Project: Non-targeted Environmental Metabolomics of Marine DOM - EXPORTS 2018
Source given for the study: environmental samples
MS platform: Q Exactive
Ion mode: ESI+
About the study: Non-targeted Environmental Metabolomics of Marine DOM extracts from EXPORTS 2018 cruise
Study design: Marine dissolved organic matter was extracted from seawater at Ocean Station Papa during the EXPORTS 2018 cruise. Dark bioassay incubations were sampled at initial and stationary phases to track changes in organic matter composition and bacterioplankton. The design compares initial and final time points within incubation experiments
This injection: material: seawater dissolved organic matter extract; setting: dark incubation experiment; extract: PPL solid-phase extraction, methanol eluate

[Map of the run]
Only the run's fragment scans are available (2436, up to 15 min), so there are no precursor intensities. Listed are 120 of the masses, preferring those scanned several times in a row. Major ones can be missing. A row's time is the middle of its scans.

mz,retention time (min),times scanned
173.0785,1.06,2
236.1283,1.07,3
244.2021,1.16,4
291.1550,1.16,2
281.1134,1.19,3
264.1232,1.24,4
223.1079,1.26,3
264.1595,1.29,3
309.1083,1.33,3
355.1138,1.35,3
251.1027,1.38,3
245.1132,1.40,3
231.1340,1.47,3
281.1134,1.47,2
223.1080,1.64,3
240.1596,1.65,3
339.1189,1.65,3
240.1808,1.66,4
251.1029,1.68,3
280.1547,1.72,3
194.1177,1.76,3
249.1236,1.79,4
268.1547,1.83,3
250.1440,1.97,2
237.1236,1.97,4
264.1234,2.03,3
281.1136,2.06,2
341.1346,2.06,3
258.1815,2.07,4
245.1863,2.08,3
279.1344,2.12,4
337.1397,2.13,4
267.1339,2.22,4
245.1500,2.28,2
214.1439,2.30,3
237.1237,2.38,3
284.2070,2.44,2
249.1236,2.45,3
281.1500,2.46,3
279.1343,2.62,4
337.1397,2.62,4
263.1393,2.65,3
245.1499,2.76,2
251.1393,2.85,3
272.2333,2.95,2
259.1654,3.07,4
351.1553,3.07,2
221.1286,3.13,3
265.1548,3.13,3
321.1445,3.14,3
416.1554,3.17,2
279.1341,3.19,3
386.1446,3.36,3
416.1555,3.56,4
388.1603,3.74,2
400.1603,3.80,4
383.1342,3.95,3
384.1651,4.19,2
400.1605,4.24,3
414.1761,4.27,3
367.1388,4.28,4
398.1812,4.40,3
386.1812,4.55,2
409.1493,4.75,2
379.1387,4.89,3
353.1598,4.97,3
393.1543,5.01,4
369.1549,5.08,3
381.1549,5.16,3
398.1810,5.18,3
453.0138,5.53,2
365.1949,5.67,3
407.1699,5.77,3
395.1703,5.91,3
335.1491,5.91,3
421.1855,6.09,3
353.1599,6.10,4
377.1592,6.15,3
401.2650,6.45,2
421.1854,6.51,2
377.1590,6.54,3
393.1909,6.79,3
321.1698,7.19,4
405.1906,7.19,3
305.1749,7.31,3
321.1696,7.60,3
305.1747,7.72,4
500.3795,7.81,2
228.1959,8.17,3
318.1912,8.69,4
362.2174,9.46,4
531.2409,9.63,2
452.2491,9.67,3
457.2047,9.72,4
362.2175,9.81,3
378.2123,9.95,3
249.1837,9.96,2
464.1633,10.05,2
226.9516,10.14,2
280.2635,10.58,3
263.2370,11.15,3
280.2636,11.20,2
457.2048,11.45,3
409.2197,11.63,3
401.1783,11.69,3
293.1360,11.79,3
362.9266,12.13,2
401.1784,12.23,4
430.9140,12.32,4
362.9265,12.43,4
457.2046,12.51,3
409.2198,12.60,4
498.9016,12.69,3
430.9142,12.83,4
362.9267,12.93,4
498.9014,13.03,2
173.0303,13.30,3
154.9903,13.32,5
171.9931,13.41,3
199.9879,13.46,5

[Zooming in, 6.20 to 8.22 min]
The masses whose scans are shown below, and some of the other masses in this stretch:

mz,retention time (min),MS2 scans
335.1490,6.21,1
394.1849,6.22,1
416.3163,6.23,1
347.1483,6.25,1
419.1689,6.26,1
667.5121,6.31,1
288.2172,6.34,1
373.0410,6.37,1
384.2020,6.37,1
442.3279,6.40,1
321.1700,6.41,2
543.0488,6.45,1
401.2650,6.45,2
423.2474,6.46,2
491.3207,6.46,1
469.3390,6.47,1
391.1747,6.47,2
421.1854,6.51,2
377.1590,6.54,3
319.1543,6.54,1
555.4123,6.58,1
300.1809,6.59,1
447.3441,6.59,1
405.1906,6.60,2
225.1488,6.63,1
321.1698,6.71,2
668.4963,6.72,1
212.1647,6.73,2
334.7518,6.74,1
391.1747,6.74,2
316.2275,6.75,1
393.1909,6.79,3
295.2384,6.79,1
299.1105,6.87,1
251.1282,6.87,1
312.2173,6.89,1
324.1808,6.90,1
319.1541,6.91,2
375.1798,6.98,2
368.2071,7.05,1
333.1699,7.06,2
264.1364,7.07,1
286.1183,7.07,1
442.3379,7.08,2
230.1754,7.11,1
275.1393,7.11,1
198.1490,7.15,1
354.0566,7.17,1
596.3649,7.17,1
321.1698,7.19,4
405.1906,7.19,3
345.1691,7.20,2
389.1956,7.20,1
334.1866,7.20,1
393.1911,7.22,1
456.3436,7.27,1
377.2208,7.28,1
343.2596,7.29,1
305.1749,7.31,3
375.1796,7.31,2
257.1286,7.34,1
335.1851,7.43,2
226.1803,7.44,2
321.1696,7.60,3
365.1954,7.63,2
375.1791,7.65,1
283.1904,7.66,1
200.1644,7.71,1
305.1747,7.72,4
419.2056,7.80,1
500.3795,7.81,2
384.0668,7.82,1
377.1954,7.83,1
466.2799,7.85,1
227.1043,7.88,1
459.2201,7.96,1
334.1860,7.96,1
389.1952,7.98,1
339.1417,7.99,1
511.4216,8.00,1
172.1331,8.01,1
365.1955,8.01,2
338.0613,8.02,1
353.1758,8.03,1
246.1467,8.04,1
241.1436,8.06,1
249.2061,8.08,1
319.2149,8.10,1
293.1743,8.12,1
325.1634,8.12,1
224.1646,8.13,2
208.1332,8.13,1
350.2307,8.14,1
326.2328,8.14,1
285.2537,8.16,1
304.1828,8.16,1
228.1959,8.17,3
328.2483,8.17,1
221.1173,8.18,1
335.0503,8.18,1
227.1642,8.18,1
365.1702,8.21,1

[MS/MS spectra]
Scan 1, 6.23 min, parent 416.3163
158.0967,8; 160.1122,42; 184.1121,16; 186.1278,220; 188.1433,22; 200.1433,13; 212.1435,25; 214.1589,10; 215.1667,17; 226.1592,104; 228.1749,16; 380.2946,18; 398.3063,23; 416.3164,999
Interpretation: The ion is C26H42NO3+.
Fragment ions:
416.3164: C26H42NO3+ (precursor)
398.3063: C26H40NO2+ loss of H2O
380.2946: C26H38NO+ loss of 2 H2O
228.1749: C16H22N+
226.1592: C16H20N+
214.1589: C15H20N+
212.1435: C15H18N+
200.1433: C14H18N+
188.1433: C13H18N+
186.1278: C13H16N+
184.1121: C13H14N+
160.1122: C11H14N+

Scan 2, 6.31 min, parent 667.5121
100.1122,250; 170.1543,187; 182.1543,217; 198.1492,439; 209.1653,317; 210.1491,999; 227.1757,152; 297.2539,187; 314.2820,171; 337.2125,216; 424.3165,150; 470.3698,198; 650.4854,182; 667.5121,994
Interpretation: Likely formula C35H66N6O6 ([M+H]+, ion C35H67N6O6+).
Fragment ions:
667.5121: C35H67N6O6+ (precursor)
650.4854: C35H64N5O6+ loss of NH3
470.3698: C24H48N5O4+
424.3165: C23H42N3O4+
337.2125: C18H29N2O4+
297.2539: C17H33N2O2+
227.1757: C12H23N2O2+
210.1491: C12H20NO2+
209.1653: C12H21N2O+
198.1492: C11H20NO2+
182.1543: C11H20NO+
170.1543: C10H20NO+
100.1122: C6H14N+

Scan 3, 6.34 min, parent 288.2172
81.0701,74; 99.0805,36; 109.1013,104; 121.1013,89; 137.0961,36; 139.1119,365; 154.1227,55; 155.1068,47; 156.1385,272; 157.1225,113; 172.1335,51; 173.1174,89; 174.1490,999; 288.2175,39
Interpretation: The ion is C15H30NO4+.
Fragment ions:
288.2175: C15H30NO4+ (precursor)
174.1490: C9H20NO2+
173.1174: C9H17O3+
172.1335: C9H18NO2+
157.1225: C9H17O2+
156.1385: C9H18NO+
155.1068: C9H15O2+
154.1227: C9H16NO+
139.1119: C9H15O+
121.1013: C9H13+
109.1013: C8H13+
81.0701: C6H9+

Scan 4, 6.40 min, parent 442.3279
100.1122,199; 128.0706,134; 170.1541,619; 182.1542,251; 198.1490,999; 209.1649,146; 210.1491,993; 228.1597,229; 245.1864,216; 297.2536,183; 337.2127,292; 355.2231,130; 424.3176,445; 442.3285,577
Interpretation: Likely formula C23H43N3O5 ([M+H]+, ion C23H44N3O5+).
Fragment ions:
442.3285: C23H44N3O5+ (precursor)
424.3176: C23H42N3O4+ loss of H2O
355.2231: C18H31N2O5+ loss of C5H13N
297.2536: C17H33N2O2+
245.1864: C12H25N2O3+
228.1597: C12H22NO3+
210.1491: C12H20NO2+
209.1649: C12H21N2O+
198.1490: C11H20NO2+
182.1542: C11H20NO+
170.1541: C10H20NO+
128.0706: C6H10NO2+
100.1122: C6H14N+

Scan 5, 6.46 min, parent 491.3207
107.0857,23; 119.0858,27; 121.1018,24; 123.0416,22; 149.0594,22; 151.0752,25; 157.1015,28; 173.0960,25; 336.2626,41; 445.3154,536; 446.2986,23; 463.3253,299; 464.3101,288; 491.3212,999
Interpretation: Likely formula C24H44N4O5 ([M+Na]+, ion C24H44N4NaO5+). Another ion of the same compound would help confirm this.
Fragment ions:
491.3212: C24H44N4NaO5+ (precursor)
464.3101: C23H43N3NaO5+ loss of HCN
463.3253: C23H44N4NaO4+ loss of CO
446.2986: C23H41N3NaO4+ loss of CH3NO
445.3154: C23H42N4NaO3+ loss of CH2O2
336.2626: C17H35N3NaO2+
173.0960: C12H13O+
157.1015: C12H13+
151.0752: C9H11O2+
149.0594: C9H9O2+
123.0416: C5H8NaO2+
121.1018: C9H13+
119.0858: C9H11+
107.0857: C8H11+

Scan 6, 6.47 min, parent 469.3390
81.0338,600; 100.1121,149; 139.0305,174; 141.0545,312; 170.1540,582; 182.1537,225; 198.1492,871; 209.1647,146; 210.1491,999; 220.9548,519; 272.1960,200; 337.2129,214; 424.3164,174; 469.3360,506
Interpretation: Comes out with scan 5, and together they fit one molecule, C24H44N4O5, as [M+Na]+ there and [M+H]+ here. So this ion is probably C24H45N4O5+.
Fragment ions:
469.3360: C24H45N4O5+ (precursor)
424.3164: C23H42N3O4+ loss of CH3NO
337.2129: C18H29N2O4+
210.1491: C12H20NO2+
209.1647: C12H21N2O+
198.1492: C11H20NO2+
182.1537: C11H20NO+
170.1540: C10H20NO+
141.0545: C7H9O3+
100.1121: C6H14N+
81.0338: C5H5O+

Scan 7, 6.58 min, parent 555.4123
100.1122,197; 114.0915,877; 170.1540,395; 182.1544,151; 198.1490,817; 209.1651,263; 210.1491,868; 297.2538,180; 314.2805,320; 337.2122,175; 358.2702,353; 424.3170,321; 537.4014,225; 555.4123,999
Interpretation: Likely formula C29H54N4O6 ([M+H]+, ion C29H55N4O6+).
Fragment ions:
555.4123: C29H55N4O6+ (precursor)
537.4014: C29H53N4O5+ loss of H2O
424.3170: C23H42N3O4+
358.2702: C18H36N3O4+
337.2122: C18H29N2O4+
314.2805: C17H36N3O2+
297.2538: C17H33N2O2+
210.1491: C12H20NO2+
209.1651: C12H21N2O+
198.1490: C11H20NO2+
182.1544: C11H20NO+
170.1540: C10H20NO+
114.0915: C6H12NO+
100.1122: C6H14N+

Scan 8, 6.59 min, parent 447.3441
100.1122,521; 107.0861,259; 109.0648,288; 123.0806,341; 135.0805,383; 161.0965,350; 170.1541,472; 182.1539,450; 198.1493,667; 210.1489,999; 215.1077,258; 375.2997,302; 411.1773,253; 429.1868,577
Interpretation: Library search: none. Formula: undetermined. Low-mass fragments fit 170.1541 C10H20NO+, 135.0805 C9H11O+, 109.0648 C7H9O+, 107.0861 C8H11+, 100.1122 C6H14N+.

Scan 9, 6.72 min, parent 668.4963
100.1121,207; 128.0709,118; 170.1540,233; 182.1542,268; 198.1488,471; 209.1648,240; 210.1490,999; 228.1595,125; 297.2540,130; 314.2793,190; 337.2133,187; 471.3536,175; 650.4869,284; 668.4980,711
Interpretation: Likely formula C35H65N5O7 ([M+H]+, ion C35H66N5O7+). Likely class: Fatty Acyls.
Fragment ions:
668.4980: C35H66N5O7+ (precursor)
650.4869: C35H64N5O6+ loss of H2O
471.3536: C24H47N4O5+
337.2133: C18H29N2O4+
297.2540: C17H33N2O2+
228.1595: C12H22NO3+
210.1490: C12H20NO2+
209.1648: C12H21N2O+
198.1488: C11H20NO2+
182.1542: C11H20NO+
170.1540: C10H20NO+
128.0709: C6H10NO2+
100.1121: C6H14N+

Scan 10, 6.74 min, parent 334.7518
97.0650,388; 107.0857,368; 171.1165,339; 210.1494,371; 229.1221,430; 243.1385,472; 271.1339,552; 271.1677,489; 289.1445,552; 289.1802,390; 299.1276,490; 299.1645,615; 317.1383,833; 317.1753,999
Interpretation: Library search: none. Formula: undetermined. Low-mass fragments fit 107.0857 C8H11+, 97.0650 C6H9O+.

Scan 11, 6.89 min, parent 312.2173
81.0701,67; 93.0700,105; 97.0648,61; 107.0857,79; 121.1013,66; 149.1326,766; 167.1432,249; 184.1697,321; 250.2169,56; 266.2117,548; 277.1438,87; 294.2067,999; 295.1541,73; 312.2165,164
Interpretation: The ion is C17H30NO4+.
Fragment ions:
312.2165: C17H30NO4+ (precursor)
294.2067: C17H28NO3+ loss of H2O
266.2117: C16H28NO2+ loss of CH2O2
250.2169: C16H28NO+ loss of CH2O3
184.1697: C11H22NO+
167.1432: C11H19O+
149.1326: C11H17+
121.1013: C9H13+
107.0857: C8H11+
97.0648: C6H9O+
93.0700: C7H9+
81.0701: C6H9+

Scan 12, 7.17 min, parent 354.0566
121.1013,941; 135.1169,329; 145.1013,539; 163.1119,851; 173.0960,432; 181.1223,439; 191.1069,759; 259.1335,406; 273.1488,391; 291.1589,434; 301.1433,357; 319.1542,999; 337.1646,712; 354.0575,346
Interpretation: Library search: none. Formula: undetermined. Low-mass fragments fit 145.1013 C11H13+, 135.1169 C10H15+, 121.1013 C9H13+.

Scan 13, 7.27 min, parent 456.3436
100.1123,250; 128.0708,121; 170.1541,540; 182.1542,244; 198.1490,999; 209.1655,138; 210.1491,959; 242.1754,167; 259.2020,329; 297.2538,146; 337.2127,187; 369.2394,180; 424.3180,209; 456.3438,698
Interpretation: Likely formula C24H45N3O5 ([M+H]+, ion C24H46N3O5+).
Fragment ions:
456.3438: C24H46N3O5+ (precursor)
424.3180: C23H42N3O4+ loss of CH4O
369.2394: C19H33N2O5+ loss of C5H13N
297.2538: C17H33N2O2+
259.2020: C13H27N2O3+
242.1754: C13H24NO3+
210.1491: C12H20NO2+
209.1655: C12H21N2O+
198.1490: C11H20NO2+
182.1542: C11H20NO+
170.1541: C10H20NO+
128.0708: C6H10NO2+
100.1123: C6H14N+

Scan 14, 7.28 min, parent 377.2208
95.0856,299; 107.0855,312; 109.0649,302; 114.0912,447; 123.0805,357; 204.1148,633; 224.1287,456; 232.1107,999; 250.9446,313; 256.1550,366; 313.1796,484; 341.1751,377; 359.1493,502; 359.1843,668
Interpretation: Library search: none. Formula: undetermined. Low-mass fragments fit 114.0912 C6H12NO+, 109.0649 C7H9O+, 107.0855 C8H11+, 95.0856 C7H11+.

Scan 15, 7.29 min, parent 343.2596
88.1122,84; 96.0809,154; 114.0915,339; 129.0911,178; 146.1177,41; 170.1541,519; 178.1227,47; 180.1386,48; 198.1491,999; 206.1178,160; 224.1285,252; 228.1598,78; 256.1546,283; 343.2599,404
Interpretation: Likely formula C18H34N2O4 ([M+H]+, ion C18H35N2O4+).
Fragment ions:
343.2599: C18H35N2O4+ (precursor)
256.1546: C13H22NO4+ loss of C5H13N
228.1598: C12H22NO3+
198.1491: C11H20NO2+
180.1386: C11H18NO+
178.1227: C11H16NO+
170.1541: C10H20NO+
146.1177: C7H16NO2+
129.0911: C7H13O2+
114.0915: C6H12NO+
96.0809: C6H10N+
88.1122: C5H14N+
Possible structures for C18H34N2O4 [M+H]+ (probability):
CCCCCNC(=O)CCCCC(=O)NCCCCCC(=O)OC (in silico) (0.18)
not listed (0.82)

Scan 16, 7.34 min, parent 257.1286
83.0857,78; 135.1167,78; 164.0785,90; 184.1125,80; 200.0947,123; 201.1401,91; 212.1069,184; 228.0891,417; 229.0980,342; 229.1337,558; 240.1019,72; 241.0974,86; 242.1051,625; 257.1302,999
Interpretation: The ion is C15H17N2O2+.
Fragment ions:
257.1302: C15H17N2O2+ (precursor)
242.1051: C14H14N2O2+•
241.0974: C14H13N2O2+ loss of CH4
240.1019: C15H14NO2+ loss of NH3
229.1337: C14H17N2O+ loss of CO
229.0980: C13H13N2O2+ loss of C2H4
228.0891: C13H12N2O2+•
212.1069: C14H14NO+ loss of CH3NO
200.0947: C12H12N2O+•
184.1125: C13H14N+ loss of C2H3NO2
83.0857: C6H11+

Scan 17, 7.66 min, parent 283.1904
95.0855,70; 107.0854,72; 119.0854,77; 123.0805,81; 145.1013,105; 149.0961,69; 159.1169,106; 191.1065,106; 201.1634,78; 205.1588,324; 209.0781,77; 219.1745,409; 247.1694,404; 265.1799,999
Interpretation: Likely formula C16H26O4 ([M+H]+, ion C16H27O4+).
Fragment ions:
265.1799: C16H25O3+ loss of H2O
247.1694: C16H23O2+ loss of 2 H2O
219.1745: C15H23O+ loss of CH2O2 + H2O
205.1588: C14H21O+ loss of C2H6O3
201.1634: C15H21+
149.0961: C10H13O+
145.1013: C11H13+
119.0854: C9H11+
107.0854: C8H11+
95.0855: C7H11+

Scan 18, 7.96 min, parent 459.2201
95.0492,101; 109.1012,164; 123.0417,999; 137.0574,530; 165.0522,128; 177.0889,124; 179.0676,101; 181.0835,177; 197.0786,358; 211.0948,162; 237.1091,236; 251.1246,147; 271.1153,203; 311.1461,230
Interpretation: The ion is C20H36NaO10+. Another ion of the same compound would help confirm this.
Fragment ions:
311.1461: C14H24NaO6+
271.1153: C11H20NaO6+
251.1246: C12H20NaO4+
237.1091: C11H18NaO4+
211.0948: C9H16NaO4+
197.0786: C8H14NaO4+
181.0835: C8H14NaO3+
179.0676: C8H12NaO3+
177.0889: C9H14NaO2+
165.0522: C7H10NaO3+
137.0574: C6H10NaO2+
123.0417: C5H8NaO2+
109.1012: C8H13+
95.0492: C6H7O+

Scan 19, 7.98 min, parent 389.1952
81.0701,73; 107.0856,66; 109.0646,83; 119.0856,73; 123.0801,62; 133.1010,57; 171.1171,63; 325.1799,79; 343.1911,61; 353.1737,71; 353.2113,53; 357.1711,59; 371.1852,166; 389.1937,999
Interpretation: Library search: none. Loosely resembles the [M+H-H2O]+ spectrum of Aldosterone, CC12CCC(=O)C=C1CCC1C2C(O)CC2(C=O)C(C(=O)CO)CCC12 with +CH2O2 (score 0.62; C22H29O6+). Tentative formulas, best first: C22H29O6+ 0.82. If C22H29O6+: fragments: 371.1852 C22H27O5+, 343.1911 C21H27O4+, 325.1799 C21H25O3+, 171.1171 C13H15+, 133.1010 C10H13+, 119.0856 C9H11+, 109.0646 C7H9O+, 107.0856 C8H11+, 81.0701 C6H9+. Neutral losses: H2O to 371.1852, 2 H2O to 353.1737, CH2O2 + H2O to 325.1799.

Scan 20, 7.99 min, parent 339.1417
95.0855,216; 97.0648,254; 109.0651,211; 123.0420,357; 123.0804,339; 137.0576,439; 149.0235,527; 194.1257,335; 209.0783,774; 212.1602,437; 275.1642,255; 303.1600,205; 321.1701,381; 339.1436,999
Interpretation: Likely formula C15H24O7 ([M+Na]+, ion C15H24NaO7+).
Fragment ions:
339.1436: C15H24NaO7+ (precursor)
209.0783: C9H14NaO4+
149.0235: C8H5O3+
137.0576: C6H10NaO2+
123.0420: C5H8NaO2+
109.0651: C7H9O+
97.0648: C6H9O+
95.0855: C7H11+

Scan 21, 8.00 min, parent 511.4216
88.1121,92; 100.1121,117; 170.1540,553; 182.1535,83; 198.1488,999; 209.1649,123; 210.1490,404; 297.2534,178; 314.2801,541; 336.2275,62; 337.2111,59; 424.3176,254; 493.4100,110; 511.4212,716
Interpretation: Likely formula C28H54N4O4 ([M+H]+, ion C28H55N4O4+).
Fragment ions:
511.4212: C28H55N4O4+ (precursor)
424.3176: C23H42N3O4+ loss of C5H13N
314.2801: C17H36N3O2+
297.2534: C17H33N2O2+
210.1490: C12H20NO2+
209.1649: C12H21N2O+
198.1488: C11H20NO2+
182.1535: C11H20NO+
170.1540: C10H20NO+
100.1121: C6H14N+
88.1121: C5H14N+
Possible structures for C28H54N4O4 [M+H]+ (probability):
CCCCCNC(=O)CCCCC(=O)NCCCCCCNC(=O)CCCCC(=O)NCCCCC (in silico) (0.17)
not listed (0.83)

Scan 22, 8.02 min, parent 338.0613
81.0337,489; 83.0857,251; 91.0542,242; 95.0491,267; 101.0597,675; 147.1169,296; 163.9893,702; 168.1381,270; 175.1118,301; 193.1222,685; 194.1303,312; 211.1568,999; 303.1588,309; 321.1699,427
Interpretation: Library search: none. Formula: undetermined. Low-mass fragments fit 101.0597 C5H9O2+, 95.0491 C6H7O+, 91.0542 C7H7+, 83.0857 C6H11+, 81.0337 C5H5O+. Possible markers: 91.0542 (benzyl or tropylium).

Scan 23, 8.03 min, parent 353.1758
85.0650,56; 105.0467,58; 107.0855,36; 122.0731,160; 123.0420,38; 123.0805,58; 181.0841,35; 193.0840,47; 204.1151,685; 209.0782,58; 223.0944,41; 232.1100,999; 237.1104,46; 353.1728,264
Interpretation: Likely formula C16H30Cl2N2O2 ([M+H]+, ion C16H31Cl2N2O2+).
Fragment ions:
353.1728: C16H31Cl2N2O2+ (precursor)
232.1100: C11H19ClNO2+
204.1151: C10H19ClNO+
122.0731: C5H13ClN+
105.0467: C5H10Cl+
85.0650: C5H9O+
Possible structures for C16H30Cl2N2O2 [M+H]+ (probability):
O=C(CCCCC(=O)NCCCCCCl)NCCCCCCl (in silico) (0.14)
not listed (0.86)

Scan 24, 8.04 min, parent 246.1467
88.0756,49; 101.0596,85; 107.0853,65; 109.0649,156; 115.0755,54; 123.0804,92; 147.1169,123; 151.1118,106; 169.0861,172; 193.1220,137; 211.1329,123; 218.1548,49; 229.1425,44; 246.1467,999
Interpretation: Best ion formula, uncertain: C13H21NNaO2+.
Fragment ions:
246.1467: C13H21NNaO2+ (precursor)
193.1220: C12H17O2+ loss of CH4NNa
151.1118: C10H15O+ loss of C3H6NNaO
147.1169: C11H15+ loss of C2H6NNaO2
115.0755: C6H11O2+
109.0649: C7H9O+
107.0853: C8H11+
101.0596: C5H9O2+
88.0756: C4H10NO+

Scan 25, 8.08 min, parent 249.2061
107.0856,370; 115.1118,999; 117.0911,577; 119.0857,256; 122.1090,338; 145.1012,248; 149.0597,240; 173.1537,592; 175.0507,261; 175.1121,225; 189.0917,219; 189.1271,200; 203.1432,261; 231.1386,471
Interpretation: Likely formula C13H28O4 ([M+H]+, ion C13H29O4+).

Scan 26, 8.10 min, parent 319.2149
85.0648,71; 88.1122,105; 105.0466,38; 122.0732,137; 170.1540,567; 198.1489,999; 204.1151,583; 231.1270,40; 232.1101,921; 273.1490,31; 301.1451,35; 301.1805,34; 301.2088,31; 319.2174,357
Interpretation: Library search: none. Formula: undetermined. Low-mass fragments fit 170.1540 C10H20NO+, 88.1122 C5H14N+, 85.0648 C5H9O+.

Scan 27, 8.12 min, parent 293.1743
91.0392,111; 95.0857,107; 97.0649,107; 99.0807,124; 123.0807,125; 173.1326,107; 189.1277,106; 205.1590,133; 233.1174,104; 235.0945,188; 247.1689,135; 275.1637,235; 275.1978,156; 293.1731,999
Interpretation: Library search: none. Formula: undetermined. Neutral losses: H2O to 275.1637, CH2O2 to 247.1689. Low-mass fragments fit 173.1326 C13H17+, 99.0807 C6H11O+, 97.0649 C6H9O+, 95.0857 C7H11+, 91.0392 C3H7O3+.

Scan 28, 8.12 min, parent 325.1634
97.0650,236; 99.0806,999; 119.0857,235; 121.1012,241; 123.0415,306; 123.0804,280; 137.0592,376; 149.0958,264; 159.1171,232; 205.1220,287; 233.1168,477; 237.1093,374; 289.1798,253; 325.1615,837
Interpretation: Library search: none. Formula: undetermined. Low-mass fragments fit 159.1171 C12H15+, 149.0958 C10H13O+, 121.1012 C9H13+, 119.0857 C9H11+, 99.0806 C6H11O+, 97.0650 C6H9O+.

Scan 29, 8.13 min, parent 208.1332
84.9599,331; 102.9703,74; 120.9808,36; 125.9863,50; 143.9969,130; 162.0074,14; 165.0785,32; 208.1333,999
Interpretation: Best ion formula, uncertain: C12H18NO2+.

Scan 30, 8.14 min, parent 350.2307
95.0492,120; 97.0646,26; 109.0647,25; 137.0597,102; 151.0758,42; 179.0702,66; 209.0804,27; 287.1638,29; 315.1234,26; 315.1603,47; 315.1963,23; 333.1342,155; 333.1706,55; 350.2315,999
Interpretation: The ion is C18H33NNaO4+. Another ion of the same compound would help confirm this.

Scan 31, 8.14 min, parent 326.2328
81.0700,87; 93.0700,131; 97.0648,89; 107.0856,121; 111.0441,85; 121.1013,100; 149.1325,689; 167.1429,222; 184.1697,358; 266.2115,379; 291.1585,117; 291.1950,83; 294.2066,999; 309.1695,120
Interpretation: The ion is C18H32NO4+.
Fragment ions:
294.2066: C17H28NO3+ loss of CH4O
291.1950: C18H27O3+ loss of H2O + NH3
266.2115: C16H28NO2+ loss of C2H4O2
184.1697: C11H22NO+
167.1429: C11H19O+
149.1325: C11H17+
121.1013: C9H13+
111.0441: C6H7O2+
107.0856: C8H11+
97.0648: C6H9O+
93.0700: C7H9+
81.0700: C6H9+

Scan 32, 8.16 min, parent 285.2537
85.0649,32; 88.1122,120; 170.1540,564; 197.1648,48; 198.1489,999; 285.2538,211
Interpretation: Tentatively N,N'-dipentylhexanediamide, CCCCCNC(=O)CCCCC(=O)NCCCCC (C16H32N2O2, [M+H]+).
Fragment ions:
285.2538: C16H33N2O2+ (precursor)
198.1489: C11H20NO2+ loss of C5H13N
197.1648: C11H21N2O+ loss of C5H12O
170.1540: C10H20NO+
88.1122: C5H14N+
Possible structures for C16H32N2O2 [M+H]+ (probability):
N,N'-dipentylhexanediamide, CCCCCNC(=O)CCCCC(=O)NCCCCC (0.59)
N,N'-bis(3-methylbutyl)hexanediamide, CC(C)CCNC(=O)CCCCC(=O)NCCC(C)C (0.06)
not listed (0.35)

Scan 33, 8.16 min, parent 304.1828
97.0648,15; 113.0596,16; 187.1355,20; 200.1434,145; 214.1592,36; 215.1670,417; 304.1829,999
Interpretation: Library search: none. Tentative formulas, best first: C19H27ClN+ 0.19.

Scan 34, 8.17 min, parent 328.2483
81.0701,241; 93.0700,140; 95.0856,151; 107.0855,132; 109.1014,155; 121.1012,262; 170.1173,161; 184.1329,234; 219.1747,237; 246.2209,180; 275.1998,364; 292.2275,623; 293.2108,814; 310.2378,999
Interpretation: The ion is C18H34NO4+.
Fragment ions:
310.2378: C18H32NO3+ loss of H2O
293.2108: C18H29O3+ loss of H2O + NH3
292.2275: C18H30NO2+ loss of 2 H2O
275.1998: C18H27O2+ loss of 2 H2O + NH3
246.2209: C17H28N+
219.1747: C15H23O+
184.1329: C10H18NO2+
170.1173: C9H16NO2+
121.1012: C9H13+
109.1014: C8H13+
107.0855: C8H11+
95.0856: C7H11+
93.0700: C7H9+
81.0701: C6H9+

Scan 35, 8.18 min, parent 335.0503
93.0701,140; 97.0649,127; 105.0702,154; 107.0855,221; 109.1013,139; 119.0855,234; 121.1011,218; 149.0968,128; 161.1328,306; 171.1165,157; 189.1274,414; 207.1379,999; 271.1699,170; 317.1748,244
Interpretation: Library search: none. Formula: undetermined. Low-mass fragments fit 121.1011 C9H13+, 119.0855 C9H11+, 109.1013 C8H13+, 107.0855 C8H11+, 105.0702 C8H9+, 97.0649 C6H9O+, 93.0701 C7H9+.

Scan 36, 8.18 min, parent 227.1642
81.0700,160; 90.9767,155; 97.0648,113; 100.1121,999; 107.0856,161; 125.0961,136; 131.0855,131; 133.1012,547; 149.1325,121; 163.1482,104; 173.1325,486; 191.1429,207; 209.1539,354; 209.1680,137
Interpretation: Likely formula C13H22O3 ([M+H]+, ion C13H23O3+).
Fragment ions:
209.1539: C13H21O2+ loss of H2O
191.1429: C13H19O+ loss of 2 H2O
173.1325: C13H17+ loss of 3 H2O
163.1482: C12H19+ loss of CH2O2 + H2O
149.1325: C11H17+ loss of C2H6O3
133.1012: C10H13+
131.0855: C10H11+
125.0961: C8H13O+
107.0856: C8H11+
97.0648: C6H9O+
81.0700: C6H9+

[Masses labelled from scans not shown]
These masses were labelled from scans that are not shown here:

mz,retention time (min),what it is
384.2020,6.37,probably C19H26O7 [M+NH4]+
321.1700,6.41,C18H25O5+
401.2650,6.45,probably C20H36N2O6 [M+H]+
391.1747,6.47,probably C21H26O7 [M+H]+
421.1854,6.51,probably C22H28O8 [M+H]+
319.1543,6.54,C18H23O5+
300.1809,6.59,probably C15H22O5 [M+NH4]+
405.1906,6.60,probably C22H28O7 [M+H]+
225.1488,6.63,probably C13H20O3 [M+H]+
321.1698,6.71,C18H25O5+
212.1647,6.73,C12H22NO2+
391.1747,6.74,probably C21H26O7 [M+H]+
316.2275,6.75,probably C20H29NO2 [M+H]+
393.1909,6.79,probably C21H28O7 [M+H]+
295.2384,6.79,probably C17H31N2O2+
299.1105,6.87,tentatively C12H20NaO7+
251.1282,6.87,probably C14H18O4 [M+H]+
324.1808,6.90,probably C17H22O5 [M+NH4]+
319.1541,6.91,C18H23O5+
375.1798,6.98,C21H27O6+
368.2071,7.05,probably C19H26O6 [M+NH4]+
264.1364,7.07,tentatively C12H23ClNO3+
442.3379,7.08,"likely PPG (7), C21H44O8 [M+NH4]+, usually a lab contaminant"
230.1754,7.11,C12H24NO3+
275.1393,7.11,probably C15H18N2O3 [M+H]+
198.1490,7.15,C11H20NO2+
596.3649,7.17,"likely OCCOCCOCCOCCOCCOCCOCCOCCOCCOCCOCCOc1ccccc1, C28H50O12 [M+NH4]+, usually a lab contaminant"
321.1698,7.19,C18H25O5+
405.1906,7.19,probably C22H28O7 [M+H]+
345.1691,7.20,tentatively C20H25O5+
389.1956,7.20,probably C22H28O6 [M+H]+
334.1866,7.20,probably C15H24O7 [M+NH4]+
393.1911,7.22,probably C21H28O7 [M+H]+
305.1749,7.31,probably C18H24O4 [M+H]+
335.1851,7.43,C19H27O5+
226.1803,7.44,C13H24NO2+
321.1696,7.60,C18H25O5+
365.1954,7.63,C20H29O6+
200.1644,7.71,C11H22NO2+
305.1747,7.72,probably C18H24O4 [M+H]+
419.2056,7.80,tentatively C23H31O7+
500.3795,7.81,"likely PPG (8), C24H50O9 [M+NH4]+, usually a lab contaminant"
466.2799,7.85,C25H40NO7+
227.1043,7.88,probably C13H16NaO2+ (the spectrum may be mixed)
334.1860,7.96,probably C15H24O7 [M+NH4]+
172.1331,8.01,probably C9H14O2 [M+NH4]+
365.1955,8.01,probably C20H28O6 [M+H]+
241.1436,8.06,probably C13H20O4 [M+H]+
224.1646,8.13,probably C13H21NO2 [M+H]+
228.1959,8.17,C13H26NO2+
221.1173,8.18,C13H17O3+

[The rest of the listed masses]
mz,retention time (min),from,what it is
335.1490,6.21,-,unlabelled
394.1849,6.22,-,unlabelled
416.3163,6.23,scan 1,C26H42NO3+
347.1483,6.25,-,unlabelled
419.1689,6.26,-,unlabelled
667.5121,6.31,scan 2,probably C35H66N6O6 [M+H]+
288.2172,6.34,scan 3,C15H30NO4+
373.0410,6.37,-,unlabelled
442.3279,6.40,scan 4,probably C23H43N3O5 [M+H]+
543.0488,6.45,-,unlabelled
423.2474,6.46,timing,probably [M+Na]+ of the molecule that gives 401.2650 (C20H36N2O6)
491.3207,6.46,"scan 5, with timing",probably [M+Na]+ of the molecule that gives 469.3390 (C24H44N4O5)
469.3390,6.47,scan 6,probably C24H44N4O5 [M+H]+
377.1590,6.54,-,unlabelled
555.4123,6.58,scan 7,probably C29H54N4O6 [M+H]+
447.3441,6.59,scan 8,unlabelled
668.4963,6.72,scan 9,probably C35H65N5O7 [M+H]+
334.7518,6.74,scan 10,unlabelled
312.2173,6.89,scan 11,C17H30NO4+
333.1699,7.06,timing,probably [M+H-H2O]+ of the molecule that gives 368.2071 (C19H26O6)
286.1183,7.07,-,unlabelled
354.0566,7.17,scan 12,unlabelled
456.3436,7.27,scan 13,probably C24H45N3O5 [M+H]+
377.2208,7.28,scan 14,unlabelled
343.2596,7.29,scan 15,probably C18H34N2O4 [M+H]+
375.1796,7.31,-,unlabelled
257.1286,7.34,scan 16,C15H17N2O2+
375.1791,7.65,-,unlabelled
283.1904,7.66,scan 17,probably C16H26O4 [M+H]+
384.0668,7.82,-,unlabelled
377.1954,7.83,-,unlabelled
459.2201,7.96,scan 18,probably C20H36NaO10+
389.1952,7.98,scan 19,unlabelled
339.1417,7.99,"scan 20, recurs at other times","probably C15H24O7 [M+Na]+ (perhaps background, or a peak's tail)"
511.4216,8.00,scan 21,probably C28H54N4O4 [M+H]+
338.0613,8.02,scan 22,unlabelled
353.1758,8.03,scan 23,probably C16H30Cl2N2O2 [M+H]+
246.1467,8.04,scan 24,tentatively C13H21NNaO2+
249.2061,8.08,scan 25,probably C13H28O4 [M+H]+
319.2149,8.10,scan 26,unlabelled
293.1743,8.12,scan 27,unlabelled
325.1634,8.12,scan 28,unlabelled
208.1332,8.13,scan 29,tentatively C12H18NO2+
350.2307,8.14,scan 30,probably C18H33NNaO4+
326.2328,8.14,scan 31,C18H32NO4+
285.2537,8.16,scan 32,"tentatively N,N'-dipentylhexanediamide, C16H32N2O2 [M+H]+, usually a lab contaminant"
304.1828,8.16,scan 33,unlabelled
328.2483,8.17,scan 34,C18H34NO4+
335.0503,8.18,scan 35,unlabelled
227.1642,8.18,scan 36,probably C13H22O3 [M+H]+
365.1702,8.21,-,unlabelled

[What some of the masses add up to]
- At 6.45 min, 2 masses probably come from one molecule, C20H36N2O6: 401.2650 [M+H]+ and 423.2474 [M+Na]+.
- At 6.47 min, 2 masses probably come from one molecule, C24H44N4O5: 469.3390 [M+H]+ and 491.3207 [M+Na]+.
- At 7.05 min, 2 masses probably come from one molecule, C19H26O6: 368.2071 [M+NH4]+ and 333.1699 [M+H-H2O]+.